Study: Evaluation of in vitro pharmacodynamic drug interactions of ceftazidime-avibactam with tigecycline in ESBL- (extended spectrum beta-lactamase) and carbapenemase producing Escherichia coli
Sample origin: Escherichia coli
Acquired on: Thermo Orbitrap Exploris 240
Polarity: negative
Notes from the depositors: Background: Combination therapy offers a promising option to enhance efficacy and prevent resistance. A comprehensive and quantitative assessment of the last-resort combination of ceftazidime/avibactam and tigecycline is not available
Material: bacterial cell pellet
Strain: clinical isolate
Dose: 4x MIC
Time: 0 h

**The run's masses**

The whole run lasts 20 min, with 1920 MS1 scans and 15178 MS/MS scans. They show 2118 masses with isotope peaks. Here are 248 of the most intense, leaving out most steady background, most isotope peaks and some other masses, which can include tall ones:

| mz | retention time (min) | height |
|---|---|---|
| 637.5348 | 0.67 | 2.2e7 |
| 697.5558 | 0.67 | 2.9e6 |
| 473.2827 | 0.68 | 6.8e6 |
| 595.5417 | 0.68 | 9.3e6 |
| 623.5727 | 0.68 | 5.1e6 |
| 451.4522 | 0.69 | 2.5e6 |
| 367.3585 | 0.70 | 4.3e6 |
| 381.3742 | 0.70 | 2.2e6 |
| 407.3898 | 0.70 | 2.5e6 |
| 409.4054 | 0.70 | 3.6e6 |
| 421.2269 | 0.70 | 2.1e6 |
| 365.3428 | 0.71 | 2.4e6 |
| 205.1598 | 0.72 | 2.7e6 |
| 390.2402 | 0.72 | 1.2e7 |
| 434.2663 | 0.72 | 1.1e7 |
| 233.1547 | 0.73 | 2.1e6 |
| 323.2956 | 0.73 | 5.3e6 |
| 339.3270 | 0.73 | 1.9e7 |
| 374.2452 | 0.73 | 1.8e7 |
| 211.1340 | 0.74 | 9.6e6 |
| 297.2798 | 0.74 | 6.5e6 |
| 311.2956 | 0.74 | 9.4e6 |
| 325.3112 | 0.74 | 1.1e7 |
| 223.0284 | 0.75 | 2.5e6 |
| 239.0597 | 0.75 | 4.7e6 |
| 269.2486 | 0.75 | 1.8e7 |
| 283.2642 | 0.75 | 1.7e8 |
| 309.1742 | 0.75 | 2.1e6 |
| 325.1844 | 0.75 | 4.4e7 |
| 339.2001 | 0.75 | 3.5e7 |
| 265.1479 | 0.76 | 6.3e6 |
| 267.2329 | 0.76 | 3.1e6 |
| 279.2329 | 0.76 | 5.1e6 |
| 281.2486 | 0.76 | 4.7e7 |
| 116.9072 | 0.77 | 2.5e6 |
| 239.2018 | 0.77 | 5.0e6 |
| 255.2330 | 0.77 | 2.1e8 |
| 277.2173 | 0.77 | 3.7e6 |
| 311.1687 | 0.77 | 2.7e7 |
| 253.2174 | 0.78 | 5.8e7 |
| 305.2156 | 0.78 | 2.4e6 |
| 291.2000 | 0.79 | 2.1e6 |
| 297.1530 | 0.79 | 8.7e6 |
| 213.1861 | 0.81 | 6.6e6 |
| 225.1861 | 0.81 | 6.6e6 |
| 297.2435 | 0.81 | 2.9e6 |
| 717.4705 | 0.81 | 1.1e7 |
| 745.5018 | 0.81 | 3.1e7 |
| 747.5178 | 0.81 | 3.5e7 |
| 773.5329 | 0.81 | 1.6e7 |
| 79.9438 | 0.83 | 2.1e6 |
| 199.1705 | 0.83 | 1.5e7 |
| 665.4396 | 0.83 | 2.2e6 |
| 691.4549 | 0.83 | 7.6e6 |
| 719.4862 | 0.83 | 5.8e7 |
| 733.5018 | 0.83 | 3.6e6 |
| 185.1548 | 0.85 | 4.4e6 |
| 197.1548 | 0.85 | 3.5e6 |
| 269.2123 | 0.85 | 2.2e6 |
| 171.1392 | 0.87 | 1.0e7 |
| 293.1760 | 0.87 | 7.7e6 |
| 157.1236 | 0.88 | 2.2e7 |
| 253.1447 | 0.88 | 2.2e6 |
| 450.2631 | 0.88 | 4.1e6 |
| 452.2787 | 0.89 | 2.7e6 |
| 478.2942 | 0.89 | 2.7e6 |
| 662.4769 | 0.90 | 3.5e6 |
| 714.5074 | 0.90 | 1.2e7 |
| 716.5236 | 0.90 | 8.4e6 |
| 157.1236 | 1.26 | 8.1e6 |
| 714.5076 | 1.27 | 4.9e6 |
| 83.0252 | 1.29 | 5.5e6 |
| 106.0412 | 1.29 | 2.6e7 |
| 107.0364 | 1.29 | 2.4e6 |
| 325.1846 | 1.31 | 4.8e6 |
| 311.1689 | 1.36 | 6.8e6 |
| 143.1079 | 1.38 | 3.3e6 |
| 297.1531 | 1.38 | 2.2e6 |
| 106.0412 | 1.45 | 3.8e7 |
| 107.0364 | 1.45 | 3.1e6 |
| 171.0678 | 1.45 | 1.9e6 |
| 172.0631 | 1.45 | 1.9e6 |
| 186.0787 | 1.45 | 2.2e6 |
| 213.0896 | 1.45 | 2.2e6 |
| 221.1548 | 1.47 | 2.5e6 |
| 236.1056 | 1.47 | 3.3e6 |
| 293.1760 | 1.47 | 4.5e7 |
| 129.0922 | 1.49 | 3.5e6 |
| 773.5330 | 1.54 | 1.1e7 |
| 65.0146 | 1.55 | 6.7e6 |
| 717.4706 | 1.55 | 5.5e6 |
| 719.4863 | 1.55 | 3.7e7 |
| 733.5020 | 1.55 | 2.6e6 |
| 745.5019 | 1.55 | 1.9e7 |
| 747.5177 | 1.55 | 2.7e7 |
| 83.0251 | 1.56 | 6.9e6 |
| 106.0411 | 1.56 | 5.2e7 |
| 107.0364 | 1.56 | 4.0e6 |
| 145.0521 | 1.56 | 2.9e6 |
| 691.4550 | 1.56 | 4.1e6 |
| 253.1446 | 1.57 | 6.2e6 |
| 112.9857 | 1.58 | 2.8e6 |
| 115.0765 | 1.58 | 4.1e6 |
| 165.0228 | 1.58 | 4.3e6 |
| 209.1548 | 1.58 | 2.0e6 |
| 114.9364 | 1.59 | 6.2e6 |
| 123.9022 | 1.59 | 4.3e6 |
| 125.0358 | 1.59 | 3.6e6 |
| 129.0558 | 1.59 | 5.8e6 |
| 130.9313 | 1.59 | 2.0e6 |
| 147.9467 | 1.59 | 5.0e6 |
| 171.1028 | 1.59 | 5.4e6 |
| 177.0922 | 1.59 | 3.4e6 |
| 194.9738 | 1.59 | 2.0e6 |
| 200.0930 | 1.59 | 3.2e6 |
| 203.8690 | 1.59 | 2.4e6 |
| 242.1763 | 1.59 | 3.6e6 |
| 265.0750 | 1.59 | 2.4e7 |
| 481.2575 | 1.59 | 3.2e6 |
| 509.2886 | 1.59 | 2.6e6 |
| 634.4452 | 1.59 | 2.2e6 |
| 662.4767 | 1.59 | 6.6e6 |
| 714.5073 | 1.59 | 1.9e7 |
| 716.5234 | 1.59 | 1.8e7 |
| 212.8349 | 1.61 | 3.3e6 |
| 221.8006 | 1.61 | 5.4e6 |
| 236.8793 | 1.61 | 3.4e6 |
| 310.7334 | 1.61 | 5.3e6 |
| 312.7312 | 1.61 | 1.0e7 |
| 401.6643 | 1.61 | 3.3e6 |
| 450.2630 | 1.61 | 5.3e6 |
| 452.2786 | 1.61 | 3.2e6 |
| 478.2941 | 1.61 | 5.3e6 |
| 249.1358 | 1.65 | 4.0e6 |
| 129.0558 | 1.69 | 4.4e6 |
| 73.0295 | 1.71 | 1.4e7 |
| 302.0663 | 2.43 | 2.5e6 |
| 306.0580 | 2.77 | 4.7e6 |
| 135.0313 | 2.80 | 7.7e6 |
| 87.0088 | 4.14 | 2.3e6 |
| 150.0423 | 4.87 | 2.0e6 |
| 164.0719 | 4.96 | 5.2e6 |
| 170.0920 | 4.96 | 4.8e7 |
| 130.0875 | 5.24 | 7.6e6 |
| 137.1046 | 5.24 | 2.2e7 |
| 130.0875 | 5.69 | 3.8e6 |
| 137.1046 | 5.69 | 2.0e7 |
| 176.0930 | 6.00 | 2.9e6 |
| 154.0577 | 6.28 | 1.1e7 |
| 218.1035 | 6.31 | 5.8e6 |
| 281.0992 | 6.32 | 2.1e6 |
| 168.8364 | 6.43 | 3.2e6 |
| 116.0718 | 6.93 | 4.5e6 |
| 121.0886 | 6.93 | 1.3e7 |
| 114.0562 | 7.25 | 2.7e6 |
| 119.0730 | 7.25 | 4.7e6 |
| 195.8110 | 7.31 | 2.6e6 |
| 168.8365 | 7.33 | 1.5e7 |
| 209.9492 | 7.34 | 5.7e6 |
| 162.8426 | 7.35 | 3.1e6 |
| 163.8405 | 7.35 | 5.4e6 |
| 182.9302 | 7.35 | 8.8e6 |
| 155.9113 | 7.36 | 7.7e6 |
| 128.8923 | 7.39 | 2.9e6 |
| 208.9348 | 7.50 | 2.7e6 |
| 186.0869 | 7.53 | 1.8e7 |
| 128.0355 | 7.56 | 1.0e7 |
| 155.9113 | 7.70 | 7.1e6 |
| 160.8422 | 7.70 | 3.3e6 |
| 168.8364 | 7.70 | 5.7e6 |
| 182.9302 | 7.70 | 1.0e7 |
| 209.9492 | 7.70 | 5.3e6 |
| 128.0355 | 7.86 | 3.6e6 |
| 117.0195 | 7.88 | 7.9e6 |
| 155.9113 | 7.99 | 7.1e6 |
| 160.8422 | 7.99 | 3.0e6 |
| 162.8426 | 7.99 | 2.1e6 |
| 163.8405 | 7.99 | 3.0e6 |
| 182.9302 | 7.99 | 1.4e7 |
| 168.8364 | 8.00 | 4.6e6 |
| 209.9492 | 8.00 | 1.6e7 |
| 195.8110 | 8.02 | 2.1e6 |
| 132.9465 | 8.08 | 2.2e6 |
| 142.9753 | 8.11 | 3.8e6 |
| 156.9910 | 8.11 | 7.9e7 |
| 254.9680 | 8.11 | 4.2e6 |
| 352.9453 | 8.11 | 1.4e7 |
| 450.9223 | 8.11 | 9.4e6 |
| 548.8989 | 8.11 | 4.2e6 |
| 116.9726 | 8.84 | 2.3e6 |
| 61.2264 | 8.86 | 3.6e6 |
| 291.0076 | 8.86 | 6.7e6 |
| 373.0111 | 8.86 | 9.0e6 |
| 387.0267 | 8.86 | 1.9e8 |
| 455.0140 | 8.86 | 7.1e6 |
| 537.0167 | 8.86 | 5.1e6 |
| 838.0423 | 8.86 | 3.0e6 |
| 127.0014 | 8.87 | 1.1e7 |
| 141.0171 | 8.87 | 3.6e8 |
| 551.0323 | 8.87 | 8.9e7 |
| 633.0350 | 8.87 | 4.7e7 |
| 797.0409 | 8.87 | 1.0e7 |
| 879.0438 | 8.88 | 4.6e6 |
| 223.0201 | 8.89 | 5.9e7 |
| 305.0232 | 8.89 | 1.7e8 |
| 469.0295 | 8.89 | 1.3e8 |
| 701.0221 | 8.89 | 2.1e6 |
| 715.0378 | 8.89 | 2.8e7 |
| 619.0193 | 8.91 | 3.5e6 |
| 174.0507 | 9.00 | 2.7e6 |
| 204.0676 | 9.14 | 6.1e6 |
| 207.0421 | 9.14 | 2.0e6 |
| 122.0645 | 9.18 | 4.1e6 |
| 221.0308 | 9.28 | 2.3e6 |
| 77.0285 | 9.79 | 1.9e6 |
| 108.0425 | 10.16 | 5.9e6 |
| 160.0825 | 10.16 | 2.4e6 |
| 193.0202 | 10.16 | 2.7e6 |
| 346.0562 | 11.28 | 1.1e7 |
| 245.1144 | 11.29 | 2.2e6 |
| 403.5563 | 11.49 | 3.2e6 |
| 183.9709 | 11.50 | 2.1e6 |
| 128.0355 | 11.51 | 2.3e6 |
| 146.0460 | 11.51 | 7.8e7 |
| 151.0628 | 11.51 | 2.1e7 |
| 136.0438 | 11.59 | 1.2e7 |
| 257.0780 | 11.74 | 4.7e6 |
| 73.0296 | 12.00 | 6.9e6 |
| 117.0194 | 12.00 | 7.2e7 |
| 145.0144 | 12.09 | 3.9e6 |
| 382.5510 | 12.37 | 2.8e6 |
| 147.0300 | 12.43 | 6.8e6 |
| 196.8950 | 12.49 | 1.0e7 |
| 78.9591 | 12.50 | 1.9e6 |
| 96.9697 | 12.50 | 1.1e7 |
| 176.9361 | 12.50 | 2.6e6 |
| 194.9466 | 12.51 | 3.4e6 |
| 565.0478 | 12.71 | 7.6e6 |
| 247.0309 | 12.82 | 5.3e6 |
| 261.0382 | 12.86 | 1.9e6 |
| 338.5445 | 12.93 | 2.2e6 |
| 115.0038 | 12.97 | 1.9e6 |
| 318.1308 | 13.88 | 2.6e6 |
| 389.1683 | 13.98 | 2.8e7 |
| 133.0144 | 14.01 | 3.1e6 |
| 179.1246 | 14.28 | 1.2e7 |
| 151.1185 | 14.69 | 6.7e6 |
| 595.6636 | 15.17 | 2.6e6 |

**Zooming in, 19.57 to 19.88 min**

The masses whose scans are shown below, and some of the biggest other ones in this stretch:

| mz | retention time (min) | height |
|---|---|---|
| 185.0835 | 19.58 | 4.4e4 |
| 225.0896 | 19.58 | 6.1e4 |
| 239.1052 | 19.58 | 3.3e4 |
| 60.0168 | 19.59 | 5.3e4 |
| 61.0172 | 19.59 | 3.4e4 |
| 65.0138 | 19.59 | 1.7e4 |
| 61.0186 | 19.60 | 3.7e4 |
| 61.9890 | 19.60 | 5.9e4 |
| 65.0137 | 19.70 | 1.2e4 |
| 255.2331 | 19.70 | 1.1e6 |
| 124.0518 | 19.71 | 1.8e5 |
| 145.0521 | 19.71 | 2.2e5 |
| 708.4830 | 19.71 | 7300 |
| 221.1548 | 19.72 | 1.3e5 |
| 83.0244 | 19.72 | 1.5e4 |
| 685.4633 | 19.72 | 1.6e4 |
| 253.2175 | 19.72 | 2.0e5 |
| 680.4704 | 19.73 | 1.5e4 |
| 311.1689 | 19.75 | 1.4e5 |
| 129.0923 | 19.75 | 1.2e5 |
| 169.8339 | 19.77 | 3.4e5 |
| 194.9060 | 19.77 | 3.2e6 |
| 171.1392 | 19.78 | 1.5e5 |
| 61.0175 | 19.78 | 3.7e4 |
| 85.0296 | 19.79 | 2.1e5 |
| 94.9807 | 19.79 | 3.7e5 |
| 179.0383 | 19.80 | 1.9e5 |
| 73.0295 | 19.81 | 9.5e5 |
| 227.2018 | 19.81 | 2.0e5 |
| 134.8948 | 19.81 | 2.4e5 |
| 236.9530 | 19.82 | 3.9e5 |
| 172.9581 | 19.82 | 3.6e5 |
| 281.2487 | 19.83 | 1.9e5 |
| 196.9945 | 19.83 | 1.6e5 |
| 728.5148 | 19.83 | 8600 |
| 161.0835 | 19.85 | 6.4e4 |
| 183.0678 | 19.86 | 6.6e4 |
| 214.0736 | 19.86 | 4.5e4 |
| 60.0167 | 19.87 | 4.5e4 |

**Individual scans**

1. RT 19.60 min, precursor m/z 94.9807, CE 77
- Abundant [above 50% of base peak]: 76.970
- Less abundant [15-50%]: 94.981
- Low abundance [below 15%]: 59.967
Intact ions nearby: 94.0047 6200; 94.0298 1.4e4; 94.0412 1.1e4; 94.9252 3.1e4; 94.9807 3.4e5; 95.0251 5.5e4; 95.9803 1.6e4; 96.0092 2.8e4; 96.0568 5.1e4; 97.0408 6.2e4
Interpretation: The ion is CH3O3S-. This scan alone may not settle the call.

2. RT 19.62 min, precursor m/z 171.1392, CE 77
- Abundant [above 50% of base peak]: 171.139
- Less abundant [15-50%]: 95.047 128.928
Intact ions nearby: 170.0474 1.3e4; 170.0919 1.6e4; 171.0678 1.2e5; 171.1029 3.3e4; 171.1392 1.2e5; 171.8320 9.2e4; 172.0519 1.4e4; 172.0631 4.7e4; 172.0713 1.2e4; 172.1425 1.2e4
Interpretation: The ion is C10H19O2-. This scan alone may not settle the call. The spectrum may be mixed.

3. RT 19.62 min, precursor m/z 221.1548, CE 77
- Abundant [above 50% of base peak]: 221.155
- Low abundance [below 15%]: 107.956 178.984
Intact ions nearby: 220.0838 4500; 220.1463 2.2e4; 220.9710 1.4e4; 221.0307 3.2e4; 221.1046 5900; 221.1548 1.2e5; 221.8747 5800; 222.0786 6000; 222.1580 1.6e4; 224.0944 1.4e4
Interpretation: Ion formula probably C14H21O2-. This scan alone may not settle the call.

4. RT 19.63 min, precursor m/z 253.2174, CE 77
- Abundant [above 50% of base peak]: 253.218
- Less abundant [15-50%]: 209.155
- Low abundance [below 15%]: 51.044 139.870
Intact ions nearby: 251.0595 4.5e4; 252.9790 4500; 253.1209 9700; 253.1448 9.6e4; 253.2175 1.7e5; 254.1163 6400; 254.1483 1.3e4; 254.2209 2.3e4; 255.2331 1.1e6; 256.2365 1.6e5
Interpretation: A weak lead: FA 16:1, C16H30O2, [M-H]-.

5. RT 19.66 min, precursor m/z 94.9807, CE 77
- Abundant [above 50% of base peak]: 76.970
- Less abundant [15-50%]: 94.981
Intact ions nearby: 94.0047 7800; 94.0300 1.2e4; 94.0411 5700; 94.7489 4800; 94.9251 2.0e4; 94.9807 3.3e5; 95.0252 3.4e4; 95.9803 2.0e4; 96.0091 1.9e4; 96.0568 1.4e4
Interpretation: The ion is CH3O3S-. This scan alone may not settle the call.
Ranked candidates for CH4O3S [M-H]-:
Methanesulfonic acid, CS(=O)(=O)O, p=0.15
C=S(=O)(O)O, p=0.03
other, p=0.82

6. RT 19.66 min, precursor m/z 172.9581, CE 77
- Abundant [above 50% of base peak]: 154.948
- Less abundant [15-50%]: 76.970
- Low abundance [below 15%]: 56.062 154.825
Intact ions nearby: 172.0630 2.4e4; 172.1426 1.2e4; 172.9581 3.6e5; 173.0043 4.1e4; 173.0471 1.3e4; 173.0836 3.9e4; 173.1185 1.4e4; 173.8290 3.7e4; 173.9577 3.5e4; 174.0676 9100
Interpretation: Likely inorganic or metal-containing ion. This scan alone may not settle the call.

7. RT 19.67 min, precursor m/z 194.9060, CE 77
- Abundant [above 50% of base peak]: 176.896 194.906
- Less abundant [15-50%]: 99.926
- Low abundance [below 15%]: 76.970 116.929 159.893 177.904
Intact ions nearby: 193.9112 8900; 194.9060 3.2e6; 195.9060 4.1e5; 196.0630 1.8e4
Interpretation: Likely inorganic or metal-containing ion.

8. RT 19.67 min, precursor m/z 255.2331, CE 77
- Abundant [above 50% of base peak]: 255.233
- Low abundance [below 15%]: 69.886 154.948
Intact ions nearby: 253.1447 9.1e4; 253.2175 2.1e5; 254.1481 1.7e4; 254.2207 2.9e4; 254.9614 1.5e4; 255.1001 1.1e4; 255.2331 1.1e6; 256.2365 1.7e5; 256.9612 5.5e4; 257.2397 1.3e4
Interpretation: The ion is C16H31O2-. This scan alone may not settle the call.

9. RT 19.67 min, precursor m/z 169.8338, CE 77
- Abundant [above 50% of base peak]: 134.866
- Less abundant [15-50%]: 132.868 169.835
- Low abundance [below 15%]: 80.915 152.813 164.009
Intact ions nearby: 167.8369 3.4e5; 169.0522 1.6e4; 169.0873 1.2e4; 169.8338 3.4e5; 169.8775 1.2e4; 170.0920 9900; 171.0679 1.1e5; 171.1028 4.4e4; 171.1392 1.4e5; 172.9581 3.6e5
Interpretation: Likely inorganic or metal-containing ion. This scan alone may not settle the call.

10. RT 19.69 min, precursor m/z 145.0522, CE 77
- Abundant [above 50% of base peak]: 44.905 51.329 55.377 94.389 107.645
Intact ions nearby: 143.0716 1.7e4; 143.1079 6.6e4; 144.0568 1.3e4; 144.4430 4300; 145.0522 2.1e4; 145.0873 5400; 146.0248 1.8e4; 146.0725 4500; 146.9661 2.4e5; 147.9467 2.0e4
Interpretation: The ion is C7H5N4-. This scan alone may not settle the call. Some main peaks are unassigned, so the spectrum may be mixed.

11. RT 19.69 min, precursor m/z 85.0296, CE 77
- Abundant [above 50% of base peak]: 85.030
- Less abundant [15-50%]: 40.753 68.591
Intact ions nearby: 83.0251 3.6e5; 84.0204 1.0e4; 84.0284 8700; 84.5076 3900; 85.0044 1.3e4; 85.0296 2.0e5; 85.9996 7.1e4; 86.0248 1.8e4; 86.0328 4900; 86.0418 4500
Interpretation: Ion formula probably C4H5O2-. This scan alone may not settle the call.

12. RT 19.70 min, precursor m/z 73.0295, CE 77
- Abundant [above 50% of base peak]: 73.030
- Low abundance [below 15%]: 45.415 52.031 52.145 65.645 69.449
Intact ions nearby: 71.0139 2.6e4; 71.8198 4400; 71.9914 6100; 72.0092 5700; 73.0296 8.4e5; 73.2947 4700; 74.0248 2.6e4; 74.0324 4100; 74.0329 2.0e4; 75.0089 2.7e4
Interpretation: The ion is C3H5O2-. This scan alone may not settle the call.

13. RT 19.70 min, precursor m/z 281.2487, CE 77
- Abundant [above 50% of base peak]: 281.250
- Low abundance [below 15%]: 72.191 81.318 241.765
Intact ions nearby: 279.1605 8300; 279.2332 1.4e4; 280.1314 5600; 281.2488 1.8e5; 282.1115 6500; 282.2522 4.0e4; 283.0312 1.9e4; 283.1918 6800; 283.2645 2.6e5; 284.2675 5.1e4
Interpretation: The ion is C18H33O2-. This scan alone may not settle the call.

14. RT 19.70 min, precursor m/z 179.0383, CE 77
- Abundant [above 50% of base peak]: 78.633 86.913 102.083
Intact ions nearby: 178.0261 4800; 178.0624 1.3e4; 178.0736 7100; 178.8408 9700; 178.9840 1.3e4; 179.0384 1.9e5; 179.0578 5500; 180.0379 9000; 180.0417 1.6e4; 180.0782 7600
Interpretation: The ion is C6H11O4S-. This scan alone may not settle the call. Some main peaks are unassigned, so the spectrum may be mixed.

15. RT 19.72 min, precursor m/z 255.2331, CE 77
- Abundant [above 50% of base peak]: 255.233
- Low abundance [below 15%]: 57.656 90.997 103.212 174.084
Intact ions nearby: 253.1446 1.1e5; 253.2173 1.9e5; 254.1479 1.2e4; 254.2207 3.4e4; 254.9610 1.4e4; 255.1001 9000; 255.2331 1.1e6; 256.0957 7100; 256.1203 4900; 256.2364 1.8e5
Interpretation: Ion formula probably C16H31O2-. This scan alone may not settle the call.

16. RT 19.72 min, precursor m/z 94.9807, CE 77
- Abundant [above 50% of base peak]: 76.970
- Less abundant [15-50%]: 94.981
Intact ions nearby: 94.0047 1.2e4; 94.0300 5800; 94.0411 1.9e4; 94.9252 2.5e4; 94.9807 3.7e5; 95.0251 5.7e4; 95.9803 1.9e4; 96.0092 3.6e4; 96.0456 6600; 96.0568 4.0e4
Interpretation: The ion is CH3O3S-. This scan alone may not settle the call.
Ranked candidates for CH4O3S [M-H]-:
C=S(=O)(O)O, p=0.05
Methanesulfonic acid, CS(=O)(=O)O, p=0.05
other, p=0.90

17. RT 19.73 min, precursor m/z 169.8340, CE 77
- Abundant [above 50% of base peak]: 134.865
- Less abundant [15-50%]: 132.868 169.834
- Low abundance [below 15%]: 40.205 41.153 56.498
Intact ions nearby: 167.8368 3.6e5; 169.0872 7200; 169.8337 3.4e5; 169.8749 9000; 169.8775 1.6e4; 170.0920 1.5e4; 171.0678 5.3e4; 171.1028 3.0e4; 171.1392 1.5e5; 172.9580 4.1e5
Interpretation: Likely inorganic or metal-containing ion. This scan alone may not settle the call.

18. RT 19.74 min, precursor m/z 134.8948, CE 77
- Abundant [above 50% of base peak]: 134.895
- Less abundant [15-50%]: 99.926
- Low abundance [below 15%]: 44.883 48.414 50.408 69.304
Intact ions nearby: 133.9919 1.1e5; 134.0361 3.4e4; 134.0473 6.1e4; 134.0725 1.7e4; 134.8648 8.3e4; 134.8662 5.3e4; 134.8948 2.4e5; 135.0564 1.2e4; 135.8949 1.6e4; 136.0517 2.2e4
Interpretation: Likely inorganic or metal-containing ion. This scan alone may not settle the call.

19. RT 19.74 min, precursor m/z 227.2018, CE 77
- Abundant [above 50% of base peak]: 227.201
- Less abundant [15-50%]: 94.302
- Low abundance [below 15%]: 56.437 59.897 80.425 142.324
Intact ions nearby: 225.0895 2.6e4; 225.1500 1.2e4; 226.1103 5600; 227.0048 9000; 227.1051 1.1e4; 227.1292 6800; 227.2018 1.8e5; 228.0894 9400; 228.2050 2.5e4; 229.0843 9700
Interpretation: The ion is C14H27O2-. This scan alone may not settle the call.

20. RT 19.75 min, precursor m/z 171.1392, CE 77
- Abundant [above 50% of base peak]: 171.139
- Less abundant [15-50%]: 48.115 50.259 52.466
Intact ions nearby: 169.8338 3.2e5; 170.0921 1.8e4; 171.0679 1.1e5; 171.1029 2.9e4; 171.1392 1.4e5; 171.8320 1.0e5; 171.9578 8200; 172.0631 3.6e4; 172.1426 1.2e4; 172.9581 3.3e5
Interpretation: The ion is C10H19O2-. This scan alone may not settle the call. The spectrum may be mixed.

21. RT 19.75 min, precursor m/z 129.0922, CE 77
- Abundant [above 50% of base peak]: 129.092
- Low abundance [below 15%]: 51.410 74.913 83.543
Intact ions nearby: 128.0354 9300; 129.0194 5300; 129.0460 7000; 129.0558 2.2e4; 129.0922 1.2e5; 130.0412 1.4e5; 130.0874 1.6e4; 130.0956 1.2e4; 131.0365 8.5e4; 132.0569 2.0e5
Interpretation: Ion formula probably C7H13O2-. This scan alone may not settle the call.

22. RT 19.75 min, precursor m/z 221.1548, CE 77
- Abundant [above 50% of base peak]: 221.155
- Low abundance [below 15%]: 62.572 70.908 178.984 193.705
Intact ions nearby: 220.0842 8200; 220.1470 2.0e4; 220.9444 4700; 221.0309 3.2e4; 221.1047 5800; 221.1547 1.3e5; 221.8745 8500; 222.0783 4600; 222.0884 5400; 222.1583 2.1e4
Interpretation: Ion formula probably C14H21O2-. This scan alone may not settle the call.

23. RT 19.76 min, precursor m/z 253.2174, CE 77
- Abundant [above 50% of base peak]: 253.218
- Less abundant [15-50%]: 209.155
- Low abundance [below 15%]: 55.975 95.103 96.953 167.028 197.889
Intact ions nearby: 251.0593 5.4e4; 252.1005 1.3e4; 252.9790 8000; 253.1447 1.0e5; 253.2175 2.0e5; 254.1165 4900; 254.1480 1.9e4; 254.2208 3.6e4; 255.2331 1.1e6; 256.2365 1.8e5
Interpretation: A weak lead: FA 16:1, C16H30O2, [M-H]-.

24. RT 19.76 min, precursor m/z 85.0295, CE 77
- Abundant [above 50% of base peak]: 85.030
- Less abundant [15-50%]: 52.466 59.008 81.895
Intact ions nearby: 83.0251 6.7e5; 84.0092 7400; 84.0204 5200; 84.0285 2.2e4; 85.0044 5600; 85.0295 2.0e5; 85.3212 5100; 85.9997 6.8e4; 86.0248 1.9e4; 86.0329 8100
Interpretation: The ion is C4H5O2-. This scan alone may not settle the call.

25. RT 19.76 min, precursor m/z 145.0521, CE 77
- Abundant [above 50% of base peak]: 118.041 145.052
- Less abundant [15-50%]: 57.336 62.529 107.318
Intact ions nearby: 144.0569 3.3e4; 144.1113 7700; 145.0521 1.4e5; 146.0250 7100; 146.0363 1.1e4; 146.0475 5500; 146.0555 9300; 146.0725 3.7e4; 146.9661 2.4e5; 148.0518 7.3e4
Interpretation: Ion C7H5N4-, likely [M-H]- of C7H6N4; structure open. This scan alone may not settle the call.
Ranked candidates for C7H6N4 [M-H]-:
3-(1H-imidazol-2-yl)pyrrol-2-imine, N=C1N=CC=C1c1ncc[nH]1, p=0.25
2-(1H-pyrazol-5-yl)pyrazine, c1cnc(-c2ccn[nH]2)cn1, p=0.07
other, p=0.68

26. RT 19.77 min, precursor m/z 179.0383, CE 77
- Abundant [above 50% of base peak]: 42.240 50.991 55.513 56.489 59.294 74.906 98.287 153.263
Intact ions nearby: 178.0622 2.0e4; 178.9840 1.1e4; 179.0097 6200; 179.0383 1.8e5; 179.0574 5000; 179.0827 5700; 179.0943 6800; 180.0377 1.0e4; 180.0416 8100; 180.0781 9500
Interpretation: The ion is C6H11O4S-. This scan alone may not settle the call. Some main peaks are unassigned, so the spectrum may be mixed.

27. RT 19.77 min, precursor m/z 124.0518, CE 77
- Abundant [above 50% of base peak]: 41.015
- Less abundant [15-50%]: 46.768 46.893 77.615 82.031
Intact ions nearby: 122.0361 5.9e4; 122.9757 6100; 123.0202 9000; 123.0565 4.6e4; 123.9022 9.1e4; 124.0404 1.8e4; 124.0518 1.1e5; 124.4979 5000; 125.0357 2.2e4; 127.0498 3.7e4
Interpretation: Ion C5H6N3O-, likely [M-H]- of C5H7N3O; structure open. The spectrum may be mixed.

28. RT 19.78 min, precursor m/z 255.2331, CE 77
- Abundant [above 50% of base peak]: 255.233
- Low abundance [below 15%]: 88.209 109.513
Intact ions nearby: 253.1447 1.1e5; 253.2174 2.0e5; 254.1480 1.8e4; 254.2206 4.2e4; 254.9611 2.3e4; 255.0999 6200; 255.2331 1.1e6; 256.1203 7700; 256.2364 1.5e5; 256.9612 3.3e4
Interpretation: Ion formula probably C16H31O2-. This scan alone may not settle the call.

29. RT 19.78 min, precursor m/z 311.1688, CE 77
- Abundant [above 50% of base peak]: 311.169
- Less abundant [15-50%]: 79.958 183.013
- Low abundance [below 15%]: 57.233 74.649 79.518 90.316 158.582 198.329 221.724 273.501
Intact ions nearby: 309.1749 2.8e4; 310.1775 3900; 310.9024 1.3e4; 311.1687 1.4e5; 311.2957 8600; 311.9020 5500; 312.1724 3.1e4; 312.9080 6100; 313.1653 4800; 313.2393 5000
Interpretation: The ion is C17H27O3S-. This scan alone may not settle the call.

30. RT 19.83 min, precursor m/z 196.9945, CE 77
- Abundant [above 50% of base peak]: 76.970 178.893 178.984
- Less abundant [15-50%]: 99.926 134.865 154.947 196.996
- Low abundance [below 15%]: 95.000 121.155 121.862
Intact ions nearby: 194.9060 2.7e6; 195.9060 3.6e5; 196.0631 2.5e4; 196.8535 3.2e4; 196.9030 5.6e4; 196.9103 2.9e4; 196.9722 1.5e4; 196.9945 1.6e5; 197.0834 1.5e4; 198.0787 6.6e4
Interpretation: Likely inorganic or metal-containing ion. The spectrum may be mixed.

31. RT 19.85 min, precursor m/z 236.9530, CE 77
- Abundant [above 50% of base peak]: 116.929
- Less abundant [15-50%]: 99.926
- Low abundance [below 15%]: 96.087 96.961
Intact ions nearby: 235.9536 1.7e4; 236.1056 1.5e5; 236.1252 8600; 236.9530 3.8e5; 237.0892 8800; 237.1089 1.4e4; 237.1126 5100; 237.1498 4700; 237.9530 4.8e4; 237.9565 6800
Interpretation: Reads as iron adduct ion (FeC5H9O5S-).

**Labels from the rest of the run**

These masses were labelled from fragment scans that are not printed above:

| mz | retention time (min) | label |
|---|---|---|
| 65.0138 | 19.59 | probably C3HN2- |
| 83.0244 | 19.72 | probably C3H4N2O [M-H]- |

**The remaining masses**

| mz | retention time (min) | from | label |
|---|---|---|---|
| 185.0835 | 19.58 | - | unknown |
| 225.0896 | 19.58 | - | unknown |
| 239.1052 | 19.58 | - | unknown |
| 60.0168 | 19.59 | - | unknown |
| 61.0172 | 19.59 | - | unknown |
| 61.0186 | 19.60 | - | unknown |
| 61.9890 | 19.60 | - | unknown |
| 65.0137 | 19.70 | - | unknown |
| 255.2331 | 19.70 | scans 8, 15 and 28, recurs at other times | probably C16H31O2- (perhaps background, or a peak's tail) |
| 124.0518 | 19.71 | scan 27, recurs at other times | probably C5H7N3O [M-H]- (the spectrum may be mixed) (perhaps background, or a peak's tail) |
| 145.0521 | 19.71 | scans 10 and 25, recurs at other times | probably C7H6N4 [M-H]- (perhaps background, or a peak's tail) |
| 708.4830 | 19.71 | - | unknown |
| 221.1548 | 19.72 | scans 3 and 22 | tentatively C14H21O2- |
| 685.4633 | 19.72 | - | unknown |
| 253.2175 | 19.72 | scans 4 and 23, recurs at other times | tentatively FA 16:1, C16H30O2 [M-H]- (perhaps background, or a peak's tail) |
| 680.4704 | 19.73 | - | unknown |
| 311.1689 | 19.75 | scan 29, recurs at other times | probably C17H27O3S- (perhaps background, or a peak's tail) |
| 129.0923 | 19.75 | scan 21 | tentatively C7H13O2- |
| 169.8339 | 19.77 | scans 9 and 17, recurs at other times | probably an inorganic or metal-containing ion (perhaps background, or a peak's tail) |
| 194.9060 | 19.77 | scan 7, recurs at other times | probably an inorganic or metal-containing ion (perhaps background, or a peak's tail) |
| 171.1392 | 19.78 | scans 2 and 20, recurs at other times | probably C10H19O2- (the spectrum may be mixed) (perhaps background, or a peak's tail) |
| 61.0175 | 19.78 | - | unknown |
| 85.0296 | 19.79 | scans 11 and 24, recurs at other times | tentatively C4H5O2- (perhaps background, or a peak's tail) |
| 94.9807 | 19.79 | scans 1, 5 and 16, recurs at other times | probably CH3O3S- (perhaps background, or a peak's tail) |
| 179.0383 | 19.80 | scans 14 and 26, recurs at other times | probably C6H11O4S- (the spectrum may be mixed) (perhaps background, or a peak's tail) |
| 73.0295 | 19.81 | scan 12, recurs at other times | probably C3H5O2- (perhaps background, or a peak's tail) |
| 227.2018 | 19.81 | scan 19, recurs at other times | probably C14H27O2- (perhaps background, or a peak's tail) |
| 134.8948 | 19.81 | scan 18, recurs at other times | probably an inorganic or metal-containing ion (perhaps background, or a peak's tail) |
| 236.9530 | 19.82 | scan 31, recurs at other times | probably an iron adduct ion (perhaps background, or a peak's tail) |
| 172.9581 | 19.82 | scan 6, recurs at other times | probably an inorganic or metal-containing ion (perhaps background, or a peak's tail) |
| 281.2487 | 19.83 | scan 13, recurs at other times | probably C18H33O2- (perhaps background, or a peak's tail) |
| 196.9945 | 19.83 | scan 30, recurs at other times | probably an inorganic or metal-containing ion (perhaps background, or a peak's tail) |
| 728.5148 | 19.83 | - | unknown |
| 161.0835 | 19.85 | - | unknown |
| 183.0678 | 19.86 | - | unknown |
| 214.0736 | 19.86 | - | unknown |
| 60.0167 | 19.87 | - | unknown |